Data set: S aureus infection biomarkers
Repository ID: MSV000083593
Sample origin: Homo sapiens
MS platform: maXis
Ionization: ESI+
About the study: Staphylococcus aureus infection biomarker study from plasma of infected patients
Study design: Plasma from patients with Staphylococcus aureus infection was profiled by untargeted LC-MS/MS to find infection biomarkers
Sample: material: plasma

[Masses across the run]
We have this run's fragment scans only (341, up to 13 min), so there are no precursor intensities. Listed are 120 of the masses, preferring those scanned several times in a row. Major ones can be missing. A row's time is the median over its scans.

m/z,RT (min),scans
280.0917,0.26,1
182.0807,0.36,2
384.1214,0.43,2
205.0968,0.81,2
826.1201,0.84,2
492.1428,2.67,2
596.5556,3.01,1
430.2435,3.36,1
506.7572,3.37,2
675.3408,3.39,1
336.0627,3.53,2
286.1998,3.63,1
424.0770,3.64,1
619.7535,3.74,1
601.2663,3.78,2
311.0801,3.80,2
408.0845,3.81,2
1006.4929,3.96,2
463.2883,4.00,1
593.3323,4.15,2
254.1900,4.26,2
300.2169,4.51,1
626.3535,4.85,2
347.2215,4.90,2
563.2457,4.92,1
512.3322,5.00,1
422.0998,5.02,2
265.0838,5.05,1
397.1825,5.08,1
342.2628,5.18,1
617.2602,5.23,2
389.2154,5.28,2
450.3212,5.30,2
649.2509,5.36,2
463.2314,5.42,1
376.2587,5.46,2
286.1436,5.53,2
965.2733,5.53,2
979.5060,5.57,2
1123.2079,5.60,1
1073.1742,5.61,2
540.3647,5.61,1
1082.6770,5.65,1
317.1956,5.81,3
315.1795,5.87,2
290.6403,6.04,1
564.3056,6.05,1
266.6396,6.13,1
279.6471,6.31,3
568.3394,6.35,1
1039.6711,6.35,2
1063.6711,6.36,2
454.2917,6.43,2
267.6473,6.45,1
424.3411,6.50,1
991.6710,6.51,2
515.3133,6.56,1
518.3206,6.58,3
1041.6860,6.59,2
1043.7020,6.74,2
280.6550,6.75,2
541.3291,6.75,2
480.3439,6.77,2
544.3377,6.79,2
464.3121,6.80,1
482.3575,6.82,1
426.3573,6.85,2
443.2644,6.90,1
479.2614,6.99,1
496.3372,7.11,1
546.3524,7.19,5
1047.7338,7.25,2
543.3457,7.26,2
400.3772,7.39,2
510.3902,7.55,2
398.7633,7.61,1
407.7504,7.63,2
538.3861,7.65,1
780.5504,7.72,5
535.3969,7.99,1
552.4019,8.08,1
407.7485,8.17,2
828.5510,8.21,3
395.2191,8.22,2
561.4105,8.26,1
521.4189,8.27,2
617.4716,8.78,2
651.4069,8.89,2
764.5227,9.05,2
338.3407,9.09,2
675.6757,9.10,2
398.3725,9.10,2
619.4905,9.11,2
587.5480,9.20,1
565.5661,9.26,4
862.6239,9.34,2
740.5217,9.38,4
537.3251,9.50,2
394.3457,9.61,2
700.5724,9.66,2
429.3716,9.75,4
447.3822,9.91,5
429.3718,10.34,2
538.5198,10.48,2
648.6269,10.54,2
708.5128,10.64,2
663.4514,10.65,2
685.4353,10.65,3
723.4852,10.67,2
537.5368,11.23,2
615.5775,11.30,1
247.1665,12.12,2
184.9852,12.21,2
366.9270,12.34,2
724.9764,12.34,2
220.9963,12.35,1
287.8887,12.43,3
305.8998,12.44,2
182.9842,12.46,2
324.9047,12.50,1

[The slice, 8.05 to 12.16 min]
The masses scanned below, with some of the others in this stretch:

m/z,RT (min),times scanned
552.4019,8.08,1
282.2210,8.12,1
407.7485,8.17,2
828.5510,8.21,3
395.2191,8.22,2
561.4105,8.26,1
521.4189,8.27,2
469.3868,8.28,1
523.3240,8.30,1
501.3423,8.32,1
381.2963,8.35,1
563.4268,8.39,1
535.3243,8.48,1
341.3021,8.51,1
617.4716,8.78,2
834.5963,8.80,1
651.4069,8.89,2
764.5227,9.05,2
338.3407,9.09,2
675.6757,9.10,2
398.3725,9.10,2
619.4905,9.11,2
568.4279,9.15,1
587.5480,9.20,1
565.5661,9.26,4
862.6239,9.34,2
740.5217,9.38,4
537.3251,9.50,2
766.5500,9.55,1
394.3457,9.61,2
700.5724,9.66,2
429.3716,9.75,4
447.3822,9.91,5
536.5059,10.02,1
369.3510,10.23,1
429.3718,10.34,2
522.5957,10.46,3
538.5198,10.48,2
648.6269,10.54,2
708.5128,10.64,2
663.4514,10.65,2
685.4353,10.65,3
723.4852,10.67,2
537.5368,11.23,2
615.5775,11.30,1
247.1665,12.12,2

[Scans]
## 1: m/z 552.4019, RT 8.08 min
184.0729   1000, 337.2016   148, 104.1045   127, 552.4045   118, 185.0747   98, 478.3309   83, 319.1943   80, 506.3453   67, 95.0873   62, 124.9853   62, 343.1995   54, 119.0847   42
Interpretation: A weak lead: LPC 20:0 or its isomer PC O-20:0, C28H58NO7P, [M+H]+. This scan alone may not settle the call. Confidence 0.55.
Annotated peaks: 552.4045: C28H59NO7P+ precursor; 119.0847: C9H11+

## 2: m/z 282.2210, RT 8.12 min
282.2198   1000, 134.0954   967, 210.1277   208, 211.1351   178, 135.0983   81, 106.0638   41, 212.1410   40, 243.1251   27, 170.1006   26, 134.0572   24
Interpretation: Tentatively N-phenyl-4-(2,4,4-trimethylpentan-2-yl)aniline, CC(C)(C)CC(C)(C)c1ccc(Nc2ccccc2)cc1 (C20H27N, [M+H]+). Confidence 0.57. Class: Benzene and substituted derivatives.
Ranked candidates for C20H27N [M+H]+: N-phenyl-4-(2,4,4-trimethylpentan-2-yl)aniline, CC(C)(C)CC(C)(C)c1ccc(Nc2ccccc2)cc1, p=57%; DBDPA, CC(C)(C)c1ccc(Nc2ccc(C(C)(C)C)cc2)cc1, p=10%; 4-(2-methylheptan-2-yl)-N-phenylaniline, CCCCCC(C)(C)c1ccc(Nc2ccccc2)cc1, p=6%; something else, p=27%
Annotated peaks: 282.2198: C20H28N+ precursor; 211.1351: C15H17N+•; 210.1277: C15H16N+ (C5H12 lost); 134.0954: C9H12N+; 106.0638: C7H8N+

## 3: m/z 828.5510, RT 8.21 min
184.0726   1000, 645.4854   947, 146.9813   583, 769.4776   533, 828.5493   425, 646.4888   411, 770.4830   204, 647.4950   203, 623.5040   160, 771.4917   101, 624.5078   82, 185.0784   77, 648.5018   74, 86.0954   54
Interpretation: Ion formula probably C46H80NNaO8P+. Confidence 0.89. Class: Glycerophospholipids.
Annotated peaks: 828.5493: C46H80NNaO8P+ precursor; 771.4917: C43H73NaO8P+ (C3H7N lost); 769.4776: C43H71NaO8P+ (C3H9N lost); 146.9813: C2H5NaO4P+; 86.0954: C5H12N+

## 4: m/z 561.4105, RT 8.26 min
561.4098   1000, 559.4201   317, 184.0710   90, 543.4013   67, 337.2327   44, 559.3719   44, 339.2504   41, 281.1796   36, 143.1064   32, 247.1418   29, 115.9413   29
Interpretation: Precursor loses H2O to 543.4013. Small ions: 143.1064 C8H15O2+.

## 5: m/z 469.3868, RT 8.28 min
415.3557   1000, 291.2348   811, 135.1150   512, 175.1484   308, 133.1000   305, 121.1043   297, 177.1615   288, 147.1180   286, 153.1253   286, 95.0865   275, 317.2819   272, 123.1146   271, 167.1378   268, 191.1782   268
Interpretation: Ion formula probably C28H53O5+. This scan alone may not settle the call.

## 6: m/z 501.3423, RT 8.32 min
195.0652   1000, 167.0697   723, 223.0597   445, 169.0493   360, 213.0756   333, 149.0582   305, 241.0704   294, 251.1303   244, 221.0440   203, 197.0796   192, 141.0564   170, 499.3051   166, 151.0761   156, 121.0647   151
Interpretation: Ion formula probably C27H49O8+. This ion alone may not settle the call. Confidence 0.65.
Annotated peaks: 241.0704: C11H13O6+; 223.0597: C11H11O5+; 221.0440: C11H9O5+; 213.0756: C10H13O5+; 197.0796: C10H13O4+; 195.0652: C10H11O4+; 169.0493: C8H9O4+; 167.0697: C9H11O3+; 149.0582: C9H9O2+; 121.0647: C8H9O+

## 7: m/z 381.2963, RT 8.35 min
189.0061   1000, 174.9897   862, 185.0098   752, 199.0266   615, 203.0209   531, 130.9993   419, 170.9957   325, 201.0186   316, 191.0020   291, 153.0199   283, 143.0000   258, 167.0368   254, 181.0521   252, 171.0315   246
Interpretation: Ion formula probably C21H42NaO4+. This ion alone may not settle the call. Much of the strong signal is not assigned to this ion.

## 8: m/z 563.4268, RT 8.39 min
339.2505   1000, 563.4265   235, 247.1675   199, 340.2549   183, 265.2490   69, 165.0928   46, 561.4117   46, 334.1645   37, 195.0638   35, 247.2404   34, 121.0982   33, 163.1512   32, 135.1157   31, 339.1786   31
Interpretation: Ion formula probably C32H60NaO6+. Confidence 0.59.
Annotated peaks: 563.4265: C32H60NaO6+ precursor; 265.2490: C16H34NaO+

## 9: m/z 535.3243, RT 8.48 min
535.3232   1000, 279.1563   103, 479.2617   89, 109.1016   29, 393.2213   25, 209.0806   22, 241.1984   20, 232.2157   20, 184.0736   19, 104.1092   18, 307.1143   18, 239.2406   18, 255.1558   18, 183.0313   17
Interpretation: Ion formula probably C28H48NaO8+. This ion alone may not settle the call. Confidence 0.83.
Annotated peaks: 535.3232: C28H48NaO8+ precursor; 479.2617: C24H40NaO8+ (C4H8 lost); 393.2213: C20H34NaO6+; 307.1143: C14H20NaO6+; 255.1558: C12H24NaO4+; 209.0806: C11H13O4+; 109.1016: C8H13+

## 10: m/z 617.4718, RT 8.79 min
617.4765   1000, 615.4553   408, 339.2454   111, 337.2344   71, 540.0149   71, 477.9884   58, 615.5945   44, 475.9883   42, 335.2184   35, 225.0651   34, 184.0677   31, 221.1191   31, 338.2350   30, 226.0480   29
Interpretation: Ion formula probably C36H66NaO6+. This scan alone may not settle the call.

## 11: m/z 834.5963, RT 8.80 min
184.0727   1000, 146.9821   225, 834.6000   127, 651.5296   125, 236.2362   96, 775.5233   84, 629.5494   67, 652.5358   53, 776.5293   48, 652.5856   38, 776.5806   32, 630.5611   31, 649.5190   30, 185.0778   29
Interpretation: Ion C48H85NO8P+, likely [M+H]+ of C48H84NO8P; structure open. Confidence 0.72. Class: Glycerophospholipids.
Annotated peaks: 834.6000: C48H85NO8P+ precursor; 775.5233: C45H76O8P+ (C3H9N lost); 629.5494: C41H73O4+; 236.2362: C16H30N+

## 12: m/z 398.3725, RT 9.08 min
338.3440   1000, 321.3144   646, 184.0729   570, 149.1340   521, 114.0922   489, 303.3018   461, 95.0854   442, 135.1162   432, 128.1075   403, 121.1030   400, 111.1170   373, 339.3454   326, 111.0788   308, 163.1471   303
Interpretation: Small ions: 163.1471 C12H19+, 135.1162 C10H15+, 128.1075 C7H14NO+, 111.1170 C8H15+, 95.0854 C7H11+.

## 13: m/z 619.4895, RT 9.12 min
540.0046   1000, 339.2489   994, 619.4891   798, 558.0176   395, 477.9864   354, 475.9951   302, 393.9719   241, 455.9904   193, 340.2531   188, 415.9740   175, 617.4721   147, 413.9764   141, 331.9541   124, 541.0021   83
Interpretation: Ion formula probably C36H68NaO6+. This ion alone may not settle the call. Much of the strong signal is not assigned to this ion.

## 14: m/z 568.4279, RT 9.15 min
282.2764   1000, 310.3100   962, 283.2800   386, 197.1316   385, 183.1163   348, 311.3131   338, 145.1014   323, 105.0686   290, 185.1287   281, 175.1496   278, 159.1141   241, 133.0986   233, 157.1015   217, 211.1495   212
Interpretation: Small ions: 157.1015 C12H13+, 145.1014 C11H13+, 105.0686 C8H9+.

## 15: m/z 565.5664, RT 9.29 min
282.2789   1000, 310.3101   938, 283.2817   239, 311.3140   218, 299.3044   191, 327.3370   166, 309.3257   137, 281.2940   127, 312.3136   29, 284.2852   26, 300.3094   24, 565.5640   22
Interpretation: Likely N-[2-(hexadecanoylamino)ethyl]octadecanamide, CCCCCCCCCCCCCCCCCC(=O)NCCNC(=O)CCCCCCCCCCCCCCC or a close isomer (C36H72N2O2, [M+H]+). Confidence 0.73. Class: Fatty Acyls.
Annotated peaks: 565.5640: C36H73N2O2+ precursor; 327.3370: C20H43N2O+; 310.3101: C20H40NO+; 309.3257: C20H41N2+; 299.3044: C18H39N2O+; 282.2789: C18H36NO+; 281.2940: C18H37N2+

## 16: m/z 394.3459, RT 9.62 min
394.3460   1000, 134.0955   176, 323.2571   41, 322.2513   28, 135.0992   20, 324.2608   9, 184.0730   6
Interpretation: Likely DODPA, CC(C)(C)CC(C)(C)c1ccc(Nc2ccc(C(C)(C)CC(C)(C)C)cc2)cc1 (C28H43N, [M+H]+). Confidence 0.71. Class: Benzene and substituted derivatives.
Ranked candidates for C28H43N [M+H]+: DODPA, CC(C)(C)CC(C)(C)c1ccc(Nc2ccc(C(C)(C)CC(C)(C)C)cc2)cc1, p=71%; CCCCCC(C)(C)c1ccc(Nc2ccc(C(C)(C)CCCCC)cc2)cc1, p=12%; CCC(C)(C)C(C)(C)c1ccc(Nc2ccc(C(C)(C)C(C)(C)CC)cc2)cc1, p=4%; something else, p=13%
Annotated peaks: 394.3460: C28H44N+ precursor; 322.2513: C23H32N+ (C5H12 lost); 134.0955: C9H12N+

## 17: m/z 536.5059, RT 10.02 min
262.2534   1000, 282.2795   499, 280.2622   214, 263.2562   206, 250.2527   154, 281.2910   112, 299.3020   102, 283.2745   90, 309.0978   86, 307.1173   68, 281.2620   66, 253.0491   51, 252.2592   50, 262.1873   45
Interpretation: Ion C34H66NO3+, likely [M+H]+ of C34H65NO3; structure open. Confidence 0.88. Class: Sphingolipids. This scan alone may not settle the call.
Annotated peaks: 282.2795: C18H36NO+; 280.2622: C18H34NO+; 262.2534: C18H32N+; 250.2527: C17H32N+

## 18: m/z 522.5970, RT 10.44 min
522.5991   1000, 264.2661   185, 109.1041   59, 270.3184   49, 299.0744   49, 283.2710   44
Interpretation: Ion formula probably C36H76N+.

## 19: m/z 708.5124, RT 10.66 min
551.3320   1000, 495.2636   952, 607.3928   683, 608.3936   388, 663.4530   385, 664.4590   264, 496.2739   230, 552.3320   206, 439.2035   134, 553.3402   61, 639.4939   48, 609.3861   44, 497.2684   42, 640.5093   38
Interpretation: Precursor loses C2H7N to 663.4530. Ranked ion formulas (unconfirmed): C51H66NO+ 0.13.

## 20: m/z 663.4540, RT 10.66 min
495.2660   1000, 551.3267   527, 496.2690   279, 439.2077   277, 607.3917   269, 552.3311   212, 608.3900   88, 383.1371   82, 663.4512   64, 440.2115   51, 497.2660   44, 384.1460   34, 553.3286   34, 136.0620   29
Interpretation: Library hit: Tris(2,4-di-tert-butylphenyl)phosphate; C42H63O4P; [M+H]+; CC(C)(C)c1ccc(OP(=O)(Oc2ccc(C(C)(C)C)cc2C(C)(C)C)Oc2ccc(C(C)(C)C)cc2C(C)(C)C)c(C(C)(C)C)c1. Compound class: Organic acids and derivatives / Organic phosphoric acids and derivatives.
Annotated peaks: 663.4512: C42H64O4P+ precursor; 607.3917: C38H56O4P+ (C4H8 lost); 551.3267: C34H48O4P+; 495.2660: C30H40O4P+; 383.1371: C22H24O4P+

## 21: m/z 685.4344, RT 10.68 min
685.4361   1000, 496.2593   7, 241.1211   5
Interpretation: Comes out with scan 20, and together they fit one molecule, C42H63O4P, as [M+H]+ there and [M+Na]+ here. That would make the ion C42H63NaO4P+.

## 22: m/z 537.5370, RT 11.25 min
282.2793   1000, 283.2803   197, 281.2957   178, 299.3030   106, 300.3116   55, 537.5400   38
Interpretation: [M+H]+ of C34H68N2O2; a weak lead is N-[2-(hexadecanoylamino)ethyl]hexadecanamide, CCCCCCCCCCCCCCCC(=O)NCCNC(=O)CCCCCCCCCCCCCCC or something close to it. Confidence 0.68. Class: Fatty Acyls.
Annotated peaks: 299.3030: C18H39N2O+; 282.2793: C18H36NO+; 281.2957: C18H37N2+

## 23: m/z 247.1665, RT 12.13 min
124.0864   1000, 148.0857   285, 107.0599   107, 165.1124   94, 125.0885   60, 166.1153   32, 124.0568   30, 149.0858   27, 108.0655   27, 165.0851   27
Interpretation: Ion formula probably C12H19N6+. Confidence 0.74.
Annotated peaks: 165.1124: C8H13N4+ (C4H6N2 lost); 148.0857: C8H10N3+ (C4H9N3 lost); 124.0864: C6H10N3+; 107.0599: C6H7N2+

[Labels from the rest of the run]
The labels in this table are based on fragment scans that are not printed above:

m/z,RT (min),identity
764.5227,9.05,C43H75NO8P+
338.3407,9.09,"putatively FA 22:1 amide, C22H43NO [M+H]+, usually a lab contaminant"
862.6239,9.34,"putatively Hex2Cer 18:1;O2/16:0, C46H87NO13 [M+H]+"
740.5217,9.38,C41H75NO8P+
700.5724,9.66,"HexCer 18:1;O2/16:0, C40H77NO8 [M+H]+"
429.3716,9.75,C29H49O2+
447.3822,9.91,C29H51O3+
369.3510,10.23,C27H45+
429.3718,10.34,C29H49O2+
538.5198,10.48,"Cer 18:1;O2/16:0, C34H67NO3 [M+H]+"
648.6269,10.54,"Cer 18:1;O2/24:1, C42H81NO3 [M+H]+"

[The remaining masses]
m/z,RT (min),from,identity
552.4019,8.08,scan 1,"tentatively LPC 20:0 or its isomer PC O-20:0, C28H58NO7P [M+H]+, often an added standard"
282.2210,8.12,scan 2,"tentatively N-phenyl-4-(2,4,4-trimethylpentan-2-yl)aniline, C20H27N [M+H]+, usually a lab contaminant"
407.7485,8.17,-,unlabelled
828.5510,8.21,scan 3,tentatively C46H80NNaO8P+
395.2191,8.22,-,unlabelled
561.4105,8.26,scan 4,unlabelled
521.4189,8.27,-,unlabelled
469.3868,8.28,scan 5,tentatively C28H53O5+
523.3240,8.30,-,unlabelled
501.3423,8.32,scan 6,tentatively C27H49O8+
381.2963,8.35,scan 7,tentatively C21H42NaO4+ (the spectrum may be mixed)
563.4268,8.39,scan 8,tentatively C32H60NaO6+
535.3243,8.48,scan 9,tentatively C28H48NaO8+
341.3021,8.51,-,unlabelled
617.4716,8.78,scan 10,tentatively C36H66NaO6+
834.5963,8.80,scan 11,probably C48H84NO8P [M+H]+
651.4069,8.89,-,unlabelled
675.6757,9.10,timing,"probably [2M+H]+ of the molecule that gives 338.3407 (putatively FA 22:1 amide), usually a lab contaminant"
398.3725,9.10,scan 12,unlabelled
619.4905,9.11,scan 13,tentatively C36H68NaO6+ (the spectrum may be mixed)
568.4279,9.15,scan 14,unlabelled
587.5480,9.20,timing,"probably [M+Na]+ of the molecule that gives 565.5661 (likely N-[2-(hexadecanoylamino)ethyl]octadecanamide or an isomer), usually a lab contaminant"
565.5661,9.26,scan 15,"likely N-[2-(hexadecanoylamino)ethyl]octadecanamide or an isomer, C36H72N2O2 [M+H]+, usually a lab contaminant"
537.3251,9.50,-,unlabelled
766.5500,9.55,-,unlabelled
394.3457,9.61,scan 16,"likely DODPA, C28H43N [M+H]+, usually a lab contaminant"
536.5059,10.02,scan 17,probably C34H65NO3 [M+H]+
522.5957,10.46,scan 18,tentatively C36H76N+
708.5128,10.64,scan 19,unlabelled
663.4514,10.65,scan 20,"putatively Tris(2,4-di-tert-butylphenyl)phosphate, C42H63O4P [M+H]+, usually a lab contaminant"
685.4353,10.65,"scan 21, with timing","probably [M+Na]+ of the molecule that gives 663.4514 (putatively Tris(2,4-di-tert-butylphenyl)phosphate), usually a lab contaminant"
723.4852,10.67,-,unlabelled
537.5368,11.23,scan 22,"tentatively N-[2-(hexadecanoylamino)ethyl]hexadecanamide or an isomer, C34H68N2O2 [M+H]+, usually a lab contaminant"
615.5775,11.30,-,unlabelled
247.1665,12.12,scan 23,tentatively C12H19N6+

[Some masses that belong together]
- At 9.09 min, 2 masses probably come from one molecule, putatively FA 22:1 amide (C22H43NO), usually a lab contaminant: 338.3407 [M+H]+ and 675.6757 [2M+H]+.
- At 9.26 min, 2 masses probably come from one molecule, likely N-[2-(hexadecanoylamino)ethyl]octadecanamide or an isomer (C36H72N2O2), usually a lab contaminant: 565.5661 [M+H]+ and 587.5480 [M+Na]+.
- At 10.65 min, 2 masses probably come from one molecule, putatively Tris(2,4-di-tert-butylphenyl)phosphate (C42H63O4P), usually a lab contaminant: 663.4514 [M+H]+ and 685.4353 [M+Na]+.